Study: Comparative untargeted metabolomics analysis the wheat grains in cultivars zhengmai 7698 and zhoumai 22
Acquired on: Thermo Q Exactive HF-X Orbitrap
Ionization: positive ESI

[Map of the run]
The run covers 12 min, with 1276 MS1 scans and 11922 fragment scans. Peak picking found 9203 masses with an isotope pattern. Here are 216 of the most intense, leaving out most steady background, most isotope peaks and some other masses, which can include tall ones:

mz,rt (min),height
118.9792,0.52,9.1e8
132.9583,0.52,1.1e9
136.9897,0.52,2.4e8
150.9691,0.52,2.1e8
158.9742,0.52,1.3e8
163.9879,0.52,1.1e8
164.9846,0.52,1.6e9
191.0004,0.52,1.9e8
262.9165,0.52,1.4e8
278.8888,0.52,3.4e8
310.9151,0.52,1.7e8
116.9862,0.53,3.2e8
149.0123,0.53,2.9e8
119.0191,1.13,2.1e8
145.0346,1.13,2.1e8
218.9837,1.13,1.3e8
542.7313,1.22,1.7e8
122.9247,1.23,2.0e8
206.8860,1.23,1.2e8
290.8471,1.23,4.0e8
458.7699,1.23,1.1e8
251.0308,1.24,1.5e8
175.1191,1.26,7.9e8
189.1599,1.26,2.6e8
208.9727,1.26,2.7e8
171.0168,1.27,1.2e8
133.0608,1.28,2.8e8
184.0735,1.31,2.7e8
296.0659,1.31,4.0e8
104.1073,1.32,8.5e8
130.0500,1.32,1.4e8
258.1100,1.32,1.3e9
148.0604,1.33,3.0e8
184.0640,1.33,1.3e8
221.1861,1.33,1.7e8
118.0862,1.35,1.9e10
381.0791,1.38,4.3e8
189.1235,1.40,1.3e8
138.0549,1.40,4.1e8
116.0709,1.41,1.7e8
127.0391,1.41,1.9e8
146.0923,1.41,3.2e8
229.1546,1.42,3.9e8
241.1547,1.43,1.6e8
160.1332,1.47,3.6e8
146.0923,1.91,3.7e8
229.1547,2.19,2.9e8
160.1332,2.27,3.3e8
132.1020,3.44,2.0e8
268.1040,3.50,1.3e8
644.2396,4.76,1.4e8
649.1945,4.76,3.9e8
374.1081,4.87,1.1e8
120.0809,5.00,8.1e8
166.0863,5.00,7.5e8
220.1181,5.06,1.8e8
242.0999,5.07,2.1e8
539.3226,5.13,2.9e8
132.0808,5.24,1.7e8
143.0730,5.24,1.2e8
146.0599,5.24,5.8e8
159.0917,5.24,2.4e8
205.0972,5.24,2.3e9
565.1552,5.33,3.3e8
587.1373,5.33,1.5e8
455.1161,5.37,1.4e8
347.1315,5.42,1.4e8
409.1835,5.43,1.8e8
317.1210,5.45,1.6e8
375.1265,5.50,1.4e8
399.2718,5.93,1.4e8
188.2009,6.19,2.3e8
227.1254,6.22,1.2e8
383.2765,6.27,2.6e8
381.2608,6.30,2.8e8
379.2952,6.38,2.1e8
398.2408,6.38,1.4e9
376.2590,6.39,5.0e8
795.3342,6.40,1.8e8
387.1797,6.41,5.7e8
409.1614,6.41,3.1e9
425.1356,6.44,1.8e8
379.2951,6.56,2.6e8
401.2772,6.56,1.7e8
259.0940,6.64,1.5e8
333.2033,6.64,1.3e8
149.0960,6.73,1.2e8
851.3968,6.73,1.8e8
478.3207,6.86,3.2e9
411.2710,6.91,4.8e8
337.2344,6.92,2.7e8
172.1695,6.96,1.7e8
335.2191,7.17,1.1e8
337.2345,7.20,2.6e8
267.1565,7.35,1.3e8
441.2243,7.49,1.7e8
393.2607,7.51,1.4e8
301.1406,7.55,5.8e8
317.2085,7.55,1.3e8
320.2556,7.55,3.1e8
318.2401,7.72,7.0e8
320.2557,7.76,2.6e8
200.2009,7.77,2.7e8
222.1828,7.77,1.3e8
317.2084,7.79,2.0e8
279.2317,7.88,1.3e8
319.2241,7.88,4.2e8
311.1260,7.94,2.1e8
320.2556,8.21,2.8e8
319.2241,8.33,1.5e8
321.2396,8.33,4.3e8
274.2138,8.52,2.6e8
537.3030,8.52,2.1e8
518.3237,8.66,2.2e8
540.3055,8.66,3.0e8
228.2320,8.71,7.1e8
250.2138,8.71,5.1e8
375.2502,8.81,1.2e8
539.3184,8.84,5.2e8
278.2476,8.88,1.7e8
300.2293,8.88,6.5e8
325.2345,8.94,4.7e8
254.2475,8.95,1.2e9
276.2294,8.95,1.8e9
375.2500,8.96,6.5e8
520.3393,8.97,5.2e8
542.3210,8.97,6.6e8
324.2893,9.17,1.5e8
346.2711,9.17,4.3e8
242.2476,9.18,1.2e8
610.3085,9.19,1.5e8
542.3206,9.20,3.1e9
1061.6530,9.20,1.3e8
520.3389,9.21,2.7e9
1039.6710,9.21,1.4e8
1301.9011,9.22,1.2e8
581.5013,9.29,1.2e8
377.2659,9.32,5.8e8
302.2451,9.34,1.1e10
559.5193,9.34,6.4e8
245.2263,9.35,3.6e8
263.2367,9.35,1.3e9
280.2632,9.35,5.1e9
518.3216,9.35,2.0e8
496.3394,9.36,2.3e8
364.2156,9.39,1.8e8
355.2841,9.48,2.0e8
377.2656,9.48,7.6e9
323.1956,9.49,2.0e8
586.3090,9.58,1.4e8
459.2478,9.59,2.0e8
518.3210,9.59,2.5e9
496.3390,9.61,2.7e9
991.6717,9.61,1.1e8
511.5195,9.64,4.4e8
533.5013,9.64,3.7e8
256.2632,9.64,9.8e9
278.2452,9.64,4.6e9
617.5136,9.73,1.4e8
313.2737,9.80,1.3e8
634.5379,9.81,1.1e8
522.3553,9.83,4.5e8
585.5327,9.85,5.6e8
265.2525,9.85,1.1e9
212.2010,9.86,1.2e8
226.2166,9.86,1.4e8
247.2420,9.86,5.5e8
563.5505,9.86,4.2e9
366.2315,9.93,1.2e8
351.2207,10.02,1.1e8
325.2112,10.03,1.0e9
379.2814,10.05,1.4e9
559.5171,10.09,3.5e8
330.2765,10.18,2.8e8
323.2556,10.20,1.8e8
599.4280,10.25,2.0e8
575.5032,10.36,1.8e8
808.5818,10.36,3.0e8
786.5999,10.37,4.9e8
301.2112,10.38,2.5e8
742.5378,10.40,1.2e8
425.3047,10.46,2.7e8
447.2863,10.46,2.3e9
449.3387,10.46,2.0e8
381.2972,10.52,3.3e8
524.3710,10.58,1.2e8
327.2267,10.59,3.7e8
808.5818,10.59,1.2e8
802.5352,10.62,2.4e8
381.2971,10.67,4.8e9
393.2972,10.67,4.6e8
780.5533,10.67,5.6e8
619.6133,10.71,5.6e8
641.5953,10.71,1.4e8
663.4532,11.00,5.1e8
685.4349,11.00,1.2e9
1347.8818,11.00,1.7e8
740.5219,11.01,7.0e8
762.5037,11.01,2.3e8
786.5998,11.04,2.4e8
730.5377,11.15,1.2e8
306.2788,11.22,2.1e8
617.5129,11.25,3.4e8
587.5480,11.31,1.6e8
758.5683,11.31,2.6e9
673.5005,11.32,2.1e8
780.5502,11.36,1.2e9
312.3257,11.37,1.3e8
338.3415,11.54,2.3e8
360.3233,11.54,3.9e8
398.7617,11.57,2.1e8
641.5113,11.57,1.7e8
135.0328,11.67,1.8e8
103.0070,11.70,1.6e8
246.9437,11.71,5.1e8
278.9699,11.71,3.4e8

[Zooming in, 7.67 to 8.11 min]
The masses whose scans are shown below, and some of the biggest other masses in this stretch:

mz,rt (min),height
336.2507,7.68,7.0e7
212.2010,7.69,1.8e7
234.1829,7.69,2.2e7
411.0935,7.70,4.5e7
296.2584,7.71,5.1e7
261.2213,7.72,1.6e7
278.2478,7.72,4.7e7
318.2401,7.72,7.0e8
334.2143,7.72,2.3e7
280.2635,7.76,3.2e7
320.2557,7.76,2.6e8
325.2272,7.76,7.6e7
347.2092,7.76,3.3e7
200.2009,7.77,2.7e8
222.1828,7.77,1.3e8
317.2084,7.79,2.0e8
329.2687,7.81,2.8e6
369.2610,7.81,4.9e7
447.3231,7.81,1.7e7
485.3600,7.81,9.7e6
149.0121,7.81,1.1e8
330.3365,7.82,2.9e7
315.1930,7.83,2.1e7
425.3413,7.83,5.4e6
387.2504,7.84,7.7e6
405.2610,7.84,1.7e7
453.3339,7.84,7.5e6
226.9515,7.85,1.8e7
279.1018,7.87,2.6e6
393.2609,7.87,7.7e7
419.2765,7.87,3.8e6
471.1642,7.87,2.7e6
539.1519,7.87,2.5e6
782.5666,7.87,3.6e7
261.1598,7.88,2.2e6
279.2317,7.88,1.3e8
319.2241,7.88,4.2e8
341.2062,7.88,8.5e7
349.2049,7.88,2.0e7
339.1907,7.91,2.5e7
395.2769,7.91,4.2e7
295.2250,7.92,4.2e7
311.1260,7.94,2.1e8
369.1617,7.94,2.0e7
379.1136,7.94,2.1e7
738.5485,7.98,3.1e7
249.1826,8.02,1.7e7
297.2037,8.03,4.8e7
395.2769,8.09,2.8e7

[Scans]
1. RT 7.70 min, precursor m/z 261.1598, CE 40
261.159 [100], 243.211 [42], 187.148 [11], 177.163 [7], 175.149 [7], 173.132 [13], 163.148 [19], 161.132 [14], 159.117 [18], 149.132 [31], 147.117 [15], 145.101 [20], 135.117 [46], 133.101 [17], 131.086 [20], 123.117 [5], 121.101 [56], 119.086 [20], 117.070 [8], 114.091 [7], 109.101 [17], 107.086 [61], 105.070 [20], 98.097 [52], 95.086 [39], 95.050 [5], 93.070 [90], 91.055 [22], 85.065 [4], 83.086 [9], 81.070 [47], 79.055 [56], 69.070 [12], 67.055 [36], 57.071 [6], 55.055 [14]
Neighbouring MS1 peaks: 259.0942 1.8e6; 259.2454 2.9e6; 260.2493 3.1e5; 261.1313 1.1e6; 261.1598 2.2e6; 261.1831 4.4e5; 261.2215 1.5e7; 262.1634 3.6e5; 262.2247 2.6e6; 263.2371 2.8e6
C15H21N2O2+; most likely C15H20N2O2 as [M+H]+. No structure assigned. (p = 0.76) The spectrum may be mixed.
Peak formulas, by exact mass:
261.159 = C15H21N2O2+ (precursor)
187.148 = C14H19+ loss of CH2N2O2
175.149 = C13H19+ loss of C2H2N2O2
173.132 = C13H17+ loss of C2H4N2O2
163.148 = C12H19+ loss of C3H2N2O2
161.132 = C12H17+
159.117 = C12H15+
149.132 = C11H17+
147.117 = C11H15+
145.101 = C11H13+
135.117 = C10H15+
133.101 = C10H13+
131.086 = C10H11+
123.117 = C9H15+
121.101 = C9H13+
119.086 = C9H11+
117.070 = C9H9+
114.091 = C6H12NO+
109.101 = C8H13+
107.086 = C8H11+
105.070 = C8H9+
98.097 = C6H12N+
95.086 = C7H11+
95.050 = C6H7O+
93.070 = C7H9+
91.055 = C7H7+
85.065 = C5H9O+
83.086 = C6H11+
81.070 = C6H9+
79.055 = C6H7+
69.070 = C5H9+
67.055 = C5H7+
57.071 = C4H9+
55.055 = C4H7+

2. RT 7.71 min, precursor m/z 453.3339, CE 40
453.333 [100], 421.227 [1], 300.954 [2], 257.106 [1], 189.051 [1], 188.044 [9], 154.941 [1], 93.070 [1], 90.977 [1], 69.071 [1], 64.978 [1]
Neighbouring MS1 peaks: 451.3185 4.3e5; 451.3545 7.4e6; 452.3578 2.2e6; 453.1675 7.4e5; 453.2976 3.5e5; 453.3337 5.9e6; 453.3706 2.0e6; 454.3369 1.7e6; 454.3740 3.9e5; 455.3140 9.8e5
Low-mass fragments fit 93.070 C7H9+, 69.071 C5H9+.

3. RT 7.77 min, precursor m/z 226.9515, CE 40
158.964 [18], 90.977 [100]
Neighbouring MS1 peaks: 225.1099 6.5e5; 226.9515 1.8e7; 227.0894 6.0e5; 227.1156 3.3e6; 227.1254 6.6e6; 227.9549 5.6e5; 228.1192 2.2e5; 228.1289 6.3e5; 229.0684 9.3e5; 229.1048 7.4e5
Reads as salt cluster ion. (p = 0.65)

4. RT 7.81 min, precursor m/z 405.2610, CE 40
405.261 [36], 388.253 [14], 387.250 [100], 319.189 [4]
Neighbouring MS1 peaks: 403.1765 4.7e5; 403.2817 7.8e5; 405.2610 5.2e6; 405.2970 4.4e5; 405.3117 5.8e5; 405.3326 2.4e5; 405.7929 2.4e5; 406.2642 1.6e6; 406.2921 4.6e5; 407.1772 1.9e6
C22H38NaO5+; most likely C22H38O5 as [M+Na]+. No structure assigned. (p = 0.98). Likely class: Fatty Acyls.
Peak formulas, by exact mass:
405.261 = C22H38NaO5+ (precursor)
387.250 = C22H36NaO4+ loss of H2O
319.189 = C17H28NaO4+ loss of C5H10O

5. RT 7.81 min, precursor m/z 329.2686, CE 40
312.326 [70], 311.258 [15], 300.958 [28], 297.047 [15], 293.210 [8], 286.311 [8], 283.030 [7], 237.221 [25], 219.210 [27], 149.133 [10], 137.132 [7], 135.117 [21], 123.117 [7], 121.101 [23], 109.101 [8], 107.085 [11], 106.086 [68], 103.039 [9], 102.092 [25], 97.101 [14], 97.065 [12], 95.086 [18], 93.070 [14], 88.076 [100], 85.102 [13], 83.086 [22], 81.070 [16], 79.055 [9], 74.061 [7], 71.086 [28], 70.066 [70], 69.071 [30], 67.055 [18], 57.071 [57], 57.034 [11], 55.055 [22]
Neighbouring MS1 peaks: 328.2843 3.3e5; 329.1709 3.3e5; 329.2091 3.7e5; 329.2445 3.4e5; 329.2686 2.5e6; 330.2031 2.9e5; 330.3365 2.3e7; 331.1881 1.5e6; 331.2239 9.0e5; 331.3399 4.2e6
Precursor loses H2O to 311.258. Low-mass fragments fit 137.132 C10H17+, 123.117 C9H15+, 121.101 C9H13+, 109.101 C8H13+, 107.085 C8H11+, 106.086 C4H12NO2+, 103.039 C4H7O3+, 102.092 C5H12NO+, 97.101 C7H13+, 97.065 C6H9O+, 95.086 C7H11+, 93.070 C7H9+, 88.076 C4H10NO+, 85.102 C6H13+, 83.086 C6H11+, 81.070 C6H9+, 79.055 C6H7+, 74.061 C3H8NO+, 71.086 C5H11+, 70.066 C4H8N+, 69.071 C5H9+, 67.055 C5H7+, 57.071 C4H9+, 57.034 C3H5O+, 55.055 C4H7+. Often a marker: 70.066 (proline immonium); isomers are possible.

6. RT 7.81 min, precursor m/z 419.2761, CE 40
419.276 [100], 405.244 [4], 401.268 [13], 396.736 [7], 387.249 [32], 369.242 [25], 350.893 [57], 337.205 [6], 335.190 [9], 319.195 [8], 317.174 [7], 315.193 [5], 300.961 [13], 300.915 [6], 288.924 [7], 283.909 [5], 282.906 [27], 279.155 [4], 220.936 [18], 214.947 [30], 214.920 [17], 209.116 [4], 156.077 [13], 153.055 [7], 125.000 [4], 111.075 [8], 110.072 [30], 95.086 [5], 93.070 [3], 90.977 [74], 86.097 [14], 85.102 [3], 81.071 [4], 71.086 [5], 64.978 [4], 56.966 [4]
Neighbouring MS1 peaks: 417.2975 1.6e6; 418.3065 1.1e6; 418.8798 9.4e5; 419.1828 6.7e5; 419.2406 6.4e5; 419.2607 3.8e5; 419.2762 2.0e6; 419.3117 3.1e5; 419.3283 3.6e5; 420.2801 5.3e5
Low-mass fragments fit 156.077 C6H10N3O2+, 110.072 C5H8N3+, 95.086 C7H11+, 86.097 C5H12N+, 81.071 C6H9+, 71.086 C5H11+. Often a marker: 110.072 (histidine immonium), 86.097 (leucine or isoleucine immonium); isomers are possible. The spectrum may be mixed.

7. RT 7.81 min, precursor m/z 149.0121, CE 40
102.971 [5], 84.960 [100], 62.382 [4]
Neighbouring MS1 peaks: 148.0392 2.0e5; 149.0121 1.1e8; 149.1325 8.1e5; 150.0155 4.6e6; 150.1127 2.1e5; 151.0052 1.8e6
Probably not a sample metabolite as such: calcium adduct ion, CaC3H9O4+. A better scan would help confirm this. (p = 0.94)

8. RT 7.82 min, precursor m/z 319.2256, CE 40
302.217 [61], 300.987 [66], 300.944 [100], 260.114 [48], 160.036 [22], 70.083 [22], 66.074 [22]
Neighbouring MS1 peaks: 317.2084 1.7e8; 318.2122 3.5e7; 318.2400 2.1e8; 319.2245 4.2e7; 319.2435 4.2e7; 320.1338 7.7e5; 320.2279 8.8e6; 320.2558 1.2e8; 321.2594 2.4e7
Best ion formula, uncertain: C18H32NaO3+. A better scan would help confirm this. Some main peaks are unassigned, so the spectrum may be mixed. The spectrum may be mixed.

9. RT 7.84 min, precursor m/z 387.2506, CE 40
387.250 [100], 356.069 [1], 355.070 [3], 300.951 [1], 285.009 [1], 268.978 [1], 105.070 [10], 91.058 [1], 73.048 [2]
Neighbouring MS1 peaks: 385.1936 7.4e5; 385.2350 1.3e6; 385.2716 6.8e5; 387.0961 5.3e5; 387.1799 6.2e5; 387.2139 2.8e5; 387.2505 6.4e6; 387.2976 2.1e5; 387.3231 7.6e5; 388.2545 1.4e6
Elutes with scan 4, which has this ion among its fragments, so it may be a piece broken off in the ion source. Going by this scan only: Ion formula C22H36NaO4+; adduct and structure open. This ion alone may not settle the call. (p = 0.96).
Peak formulas, by exact mass:
387.250 = C22H36NaO4+ (precursor)
105.070 = C8H9+

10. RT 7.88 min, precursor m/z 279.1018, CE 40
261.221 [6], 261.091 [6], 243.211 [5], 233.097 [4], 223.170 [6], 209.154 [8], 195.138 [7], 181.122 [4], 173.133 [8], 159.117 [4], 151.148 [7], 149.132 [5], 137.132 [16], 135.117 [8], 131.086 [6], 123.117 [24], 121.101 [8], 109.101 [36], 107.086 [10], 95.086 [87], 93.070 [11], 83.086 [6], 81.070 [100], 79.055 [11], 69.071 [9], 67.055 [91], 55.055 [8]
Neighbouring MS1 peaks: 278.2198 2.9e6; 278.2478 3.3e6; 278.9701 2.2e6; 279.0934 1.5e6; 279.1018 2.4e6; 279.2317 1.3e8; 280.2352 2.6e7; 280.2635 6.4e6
Best ion formula, uncertain: C18H15O3+. (p = 0.76).
Peak formulas, by exact mass:
261.091 = C18H13O2+ loss of H2O
233.097 = C17H13O+ loss of CH2O2
131.086 = C10H11+
93.070 = C7H9+
81.070 = C6H9+
79.055 = C6H7+
67.055 = C5H7+
55.055 = C4H7+

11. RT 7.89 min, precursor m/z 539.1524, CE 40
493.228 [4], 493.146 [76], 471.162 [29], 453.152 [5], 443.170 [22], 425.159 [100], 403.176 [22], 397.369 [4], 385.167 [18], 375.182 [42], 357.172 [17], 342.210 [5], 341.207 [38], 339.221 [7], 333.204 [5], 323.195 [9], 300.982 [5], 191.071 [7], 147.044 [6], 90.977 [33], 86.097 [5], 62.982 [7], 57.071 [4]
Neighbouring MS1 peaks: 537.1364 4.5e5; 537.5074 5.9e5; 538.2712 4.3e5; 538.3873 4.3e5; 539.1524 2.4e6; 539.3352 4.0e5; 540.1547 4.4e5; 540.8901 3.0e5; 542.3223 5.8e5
Tentative formulas, best first: C24H31N2O8S2+, score 0.10. Low-mass fragments fit 86.097 C5H12N+.

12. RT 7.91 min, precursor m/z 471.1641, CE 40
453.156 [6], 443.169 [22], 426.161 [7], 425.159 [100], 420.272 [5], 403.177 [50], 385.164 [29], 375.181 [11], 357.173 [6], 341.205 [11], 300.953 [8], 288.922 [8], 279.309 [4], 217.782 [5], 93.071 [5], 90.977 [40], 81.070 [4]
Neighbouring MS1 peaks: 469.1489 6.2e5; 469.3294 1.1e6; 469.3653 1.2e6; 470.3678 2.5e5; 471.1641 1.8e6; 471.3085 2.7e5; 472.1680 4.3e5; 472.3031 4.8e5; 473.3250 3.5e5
Precursor loses CH2O2 to 425.159, C3H2O3 to 385.164. Low-mass fragments fit 93.071 C7H9+.

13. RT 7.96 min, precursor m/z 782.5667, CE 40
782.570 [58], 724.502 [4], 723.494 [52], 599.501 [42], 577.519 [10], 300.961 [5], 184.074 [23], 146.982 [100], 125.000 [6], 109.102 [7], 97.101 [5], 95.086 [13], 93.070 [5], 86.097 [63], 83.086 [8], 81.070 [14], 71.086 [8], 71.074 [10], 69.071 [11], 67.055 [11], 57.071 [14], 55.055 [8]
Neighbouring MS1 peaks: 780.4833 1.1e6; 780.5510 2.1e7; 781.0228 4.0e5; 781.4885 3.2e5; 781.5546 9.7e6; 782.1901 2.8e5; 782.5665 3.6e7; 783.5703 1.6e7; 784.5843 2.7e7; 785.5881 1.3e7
Best ion formula, uncertain: C42H82NNaO8P+. (p = 0.64). Likely class: Glycerophospholipids.
Peak formulas, by exact mass:
782.570 = C42H82NNaO8P+ (precursor)
723.494 = C39H73NaO8P+ loss of C3H9N
599.501 = C37H68NaO4+
146.982 = C2H5NaO4P+
109.102 = C8H13+
97.101 = C7H13+
95.086 = C7H11+
93.070 = C7H9+
86.097 = C5H12N+
83.086 = C6H11+
81.070 = C6H9+
71.086 = C5H11+
69.071 = C5H9+
67.055 = C5H7+
57.071 = C4H9+
55.055 = C4H7+

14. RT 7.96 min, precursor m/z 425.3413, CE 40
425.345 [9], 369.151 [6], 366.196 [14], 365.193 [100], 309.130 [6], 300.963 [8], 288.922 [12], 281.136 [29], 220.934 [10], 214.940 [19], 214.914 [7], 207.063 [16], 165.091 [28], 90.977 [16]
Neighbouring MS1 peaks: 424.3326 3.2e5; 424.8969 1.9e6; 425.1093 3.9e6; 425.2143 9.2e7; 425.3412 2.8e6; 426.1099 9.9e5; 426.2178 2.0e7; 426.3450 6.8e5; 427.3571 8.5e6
Best ion formula, uncertain: C29H45O2+. A better scan would help confirm this. The spectrum may be mixed.

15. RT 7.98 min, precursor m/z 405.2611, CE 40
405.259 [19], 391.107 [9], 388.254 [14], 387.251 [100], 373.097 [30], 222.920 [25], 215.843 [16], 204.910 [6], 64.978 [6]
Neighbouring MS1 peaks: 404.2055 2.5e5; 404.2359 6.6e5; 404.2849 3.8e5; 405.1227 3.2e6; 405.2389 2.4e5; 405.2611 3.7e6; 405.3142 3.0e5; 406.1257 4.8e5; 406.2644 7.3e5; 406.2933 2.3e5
Ion formula C22H38NaO5+; adduct and structure open. (p = 1.00).
Peak formulas, by exact mass:
405.259 = C22H38NaO5+ (precursor)
387.251 = C22H36NaO4+ loss of H2O

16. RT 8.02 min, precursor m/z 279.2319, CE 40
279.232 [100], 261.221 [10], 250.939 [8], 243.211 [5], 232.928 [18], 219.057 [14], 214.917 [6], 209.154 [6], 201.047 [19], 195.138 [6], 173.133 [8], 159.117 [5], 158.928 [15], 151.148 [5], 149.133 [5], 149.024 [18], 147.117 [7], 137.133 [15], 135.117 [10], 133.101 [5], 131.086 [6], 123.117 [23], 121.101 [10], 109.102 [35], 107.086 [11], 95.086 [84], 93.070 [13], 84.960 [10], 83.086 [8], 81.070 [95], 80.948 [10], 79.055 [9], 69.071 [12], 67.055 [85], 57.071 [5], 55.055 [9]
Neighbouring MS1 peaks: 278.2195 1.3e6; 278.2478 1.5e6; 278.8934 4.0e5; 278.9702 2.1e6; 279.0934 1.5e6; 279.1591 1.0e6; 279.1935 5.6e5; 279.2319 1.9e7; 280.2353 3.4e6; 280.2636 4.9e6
Ion formula C18H31O2+; adduct and structure open. (p = 1.00). Likely class: Fatty Acyls.
Peak formulas, by exact mass:
279.232 = C18H31O2+ (precursor)
261.221 = C18H29O+ loss of H2O
243.211 = C18H27+ loss of 2 H2O
209.154 = C13H21O2+ loss of C5H10
195.138 = C12H19O2+ loss of C6H12
151.148 = C11H19+
149.133 = C11H17+
147.117 = C11H15+
137.133 = C10H17+
135.117 = C10H15+
133.101 = C10H13+
131.086 = C10H11+
123.117 = C9H15+
121.101 = C9H13+
109.102 = C8H13+
107.086 = C8H11+
95.086 = C7H11+
93.070 = C7H9+
83.086 = C6H11+
81.070 = C6H9+
79.055 = C6H7+
69.071 = C5H9+
67.055 = C5H7+
57.071 = C4H9+
55.055 = C4H7+

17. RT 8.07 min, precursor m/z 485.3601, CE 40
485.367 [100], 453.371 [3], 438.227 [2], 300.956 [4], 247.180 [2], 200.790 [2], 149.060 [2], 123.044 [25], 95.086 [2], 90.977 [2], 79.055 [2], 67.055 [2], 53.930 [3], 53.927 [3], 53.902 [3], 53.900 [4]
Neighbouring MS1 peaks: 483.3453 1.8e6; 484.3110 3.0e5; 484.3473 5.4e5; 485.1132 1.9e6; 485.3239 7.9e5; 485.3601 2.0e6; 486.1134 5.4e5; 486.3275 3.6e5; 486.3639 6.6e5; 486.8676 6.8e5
Low-mass fragments fit 123.044 C7H7O2+, 95.086 C7H11+, 79.055 C6H7+, 67.055 C5H7+. The spectrum may be mixed.

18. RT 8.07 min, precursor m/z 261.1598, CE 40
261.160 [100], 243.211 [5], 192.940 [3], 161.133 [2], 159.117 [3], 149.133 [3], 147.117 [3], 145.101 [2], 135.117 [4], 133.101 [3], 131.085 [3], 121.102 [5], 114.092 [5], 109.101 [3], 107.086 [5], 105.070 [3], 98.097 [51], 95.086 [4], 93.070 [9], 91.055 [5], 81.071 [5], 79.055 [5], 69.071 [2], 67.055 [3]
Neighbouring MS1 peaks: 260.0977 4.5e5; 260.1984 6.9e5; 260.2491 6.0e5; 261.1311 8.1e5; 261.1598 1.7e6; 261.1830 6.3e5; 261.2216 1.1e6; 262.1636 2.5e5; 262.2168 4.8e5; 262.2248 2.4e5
C15H21N2O2+; most likely C15H20N2O2 as [M+H]+. No structure assigned. (p = 0.77) The spectrum may be mixed.
Peak formulas, by exact mass:
261.160 = C15H21N2O2+ (precursor)
161.133 = C12H17+
159.117 = C12H15+
149.133 = C11H17+
147.117 = C11H15+
145.101 = C11H13+
135.117 = C10H15+
133.101 = C10H13+
131.085 = C10H11+
121.102 = C9H13+
114.092 = C6H12NO+
109.101 = C8H13+
107.086 = C8H11+
105.070 = C8H9+
98.097 = C6H12N+
95.086 = C7H11+
93.070 = C7H9+
91.055 = C7H7+
81.071 = C6H9+
79.055 = C6H7+
69.071 = C5H9+
67.055 = C5H7+

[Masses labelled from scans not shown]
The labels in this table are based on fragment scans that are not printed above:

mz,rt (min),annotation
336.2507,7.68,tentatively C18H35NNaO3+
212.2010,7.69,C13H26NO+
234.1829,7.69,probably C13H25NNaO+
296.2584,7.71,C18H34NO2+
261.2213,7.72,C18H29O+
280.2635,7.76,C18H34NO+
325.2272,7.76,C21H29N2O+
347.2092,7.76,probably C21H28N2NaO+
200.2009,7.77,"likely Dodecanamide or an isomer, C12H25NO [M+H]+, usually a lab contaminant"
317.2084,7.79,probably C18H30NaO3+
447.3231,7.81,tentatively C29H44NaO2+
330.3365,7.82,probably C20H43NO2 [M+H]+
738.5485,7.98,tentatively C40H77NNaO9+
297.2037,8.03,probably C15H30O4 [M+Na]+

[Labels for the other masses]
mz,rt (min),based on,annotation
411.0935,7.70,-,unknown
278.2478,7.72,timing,probably [M+H-H2O]+ of the molecule that gives 296.2584 (C18H33NO2)
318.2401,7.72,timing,probably [M+Na]+ of the molecule that gives 296.2584 (C18H33NO2)
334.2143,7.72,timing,probably [M+K]+ of the molecule that gives 296.2584 (C18H33NO2)
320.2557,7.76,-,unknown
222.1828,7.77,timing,"probably [M+Na]+ of the molecule that gives 200.2009 (likely Dodecanamide or an isomer), usually a lab contaminant"
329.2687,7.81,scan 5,unknown
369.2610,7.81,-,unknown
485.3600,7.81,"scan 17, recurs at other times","unknown (perhaps background, or a peak's tail)"
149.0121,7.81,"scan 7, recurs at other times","probably a calcium adduct ion (perhaps background, or a peak's tail)"
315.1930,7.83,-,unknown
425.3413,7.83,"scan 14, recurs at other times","tentatively C29H45O2+ (the spectrum may be mixed) (perhaps background, or a peak's tail)"
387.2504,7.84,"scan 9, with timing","C22H36NaO4+, probably an in-source fragment of the molecule that gives 405.2610 (C22H38O5)"
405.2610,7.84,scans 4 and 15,probably C22H38O5 [M+Na]+
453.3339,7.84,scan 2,unknown
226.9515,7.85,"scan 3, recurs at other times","probably a salt cluster ion (perhaps background, or a peak's tail)"
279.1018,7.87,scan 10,tentatively C18H15O3+
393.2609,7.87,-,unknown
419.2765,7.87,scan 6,unknown
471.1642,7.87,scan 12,unknown
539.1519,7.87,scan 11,unknown
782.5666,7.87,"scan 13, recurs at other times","tentatively C42H82NNaO8P+ (perhaps background, or a peak's tail)"
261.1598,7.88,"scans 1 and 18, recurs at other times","probably C15H20N2O2 [M+H]+ (the spectrum may be mixed) (perhaps background, or a peak's tail)"
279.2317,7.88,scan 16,C18H31O2+
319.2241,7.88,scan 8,tentatively C18H32NaO3+ (the spectrum may be mixed)
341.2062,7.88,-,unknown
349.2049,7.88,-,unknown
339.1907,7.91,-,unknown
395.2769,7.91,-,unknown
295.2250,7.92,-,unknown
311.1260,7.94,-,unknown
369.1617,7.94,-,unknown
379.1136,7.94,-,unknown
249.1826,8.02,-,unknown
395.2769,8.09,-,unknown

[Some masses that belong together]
- At 7.71 min, 4 masses probably come from one molecule, C18H33NO2: 296.2584 [M+H]+, 318.2401 [M+Na]+, 334.2143 [M+K]+ and 278.2478 [M+H-H2O]+.
- At 7.77 min, 2 masses probably come from one molecule, likely Dodecanamide or an isomer (C12H25NO), usually a lab contaminant: 200.2009 [M+H]+ and 222.1828 [M+Na]+.
- At 7.84 min, 2 masses probably come from one molecule, C22H38O5: 405.2610 [M+Na]+ and 387.2504 fragment.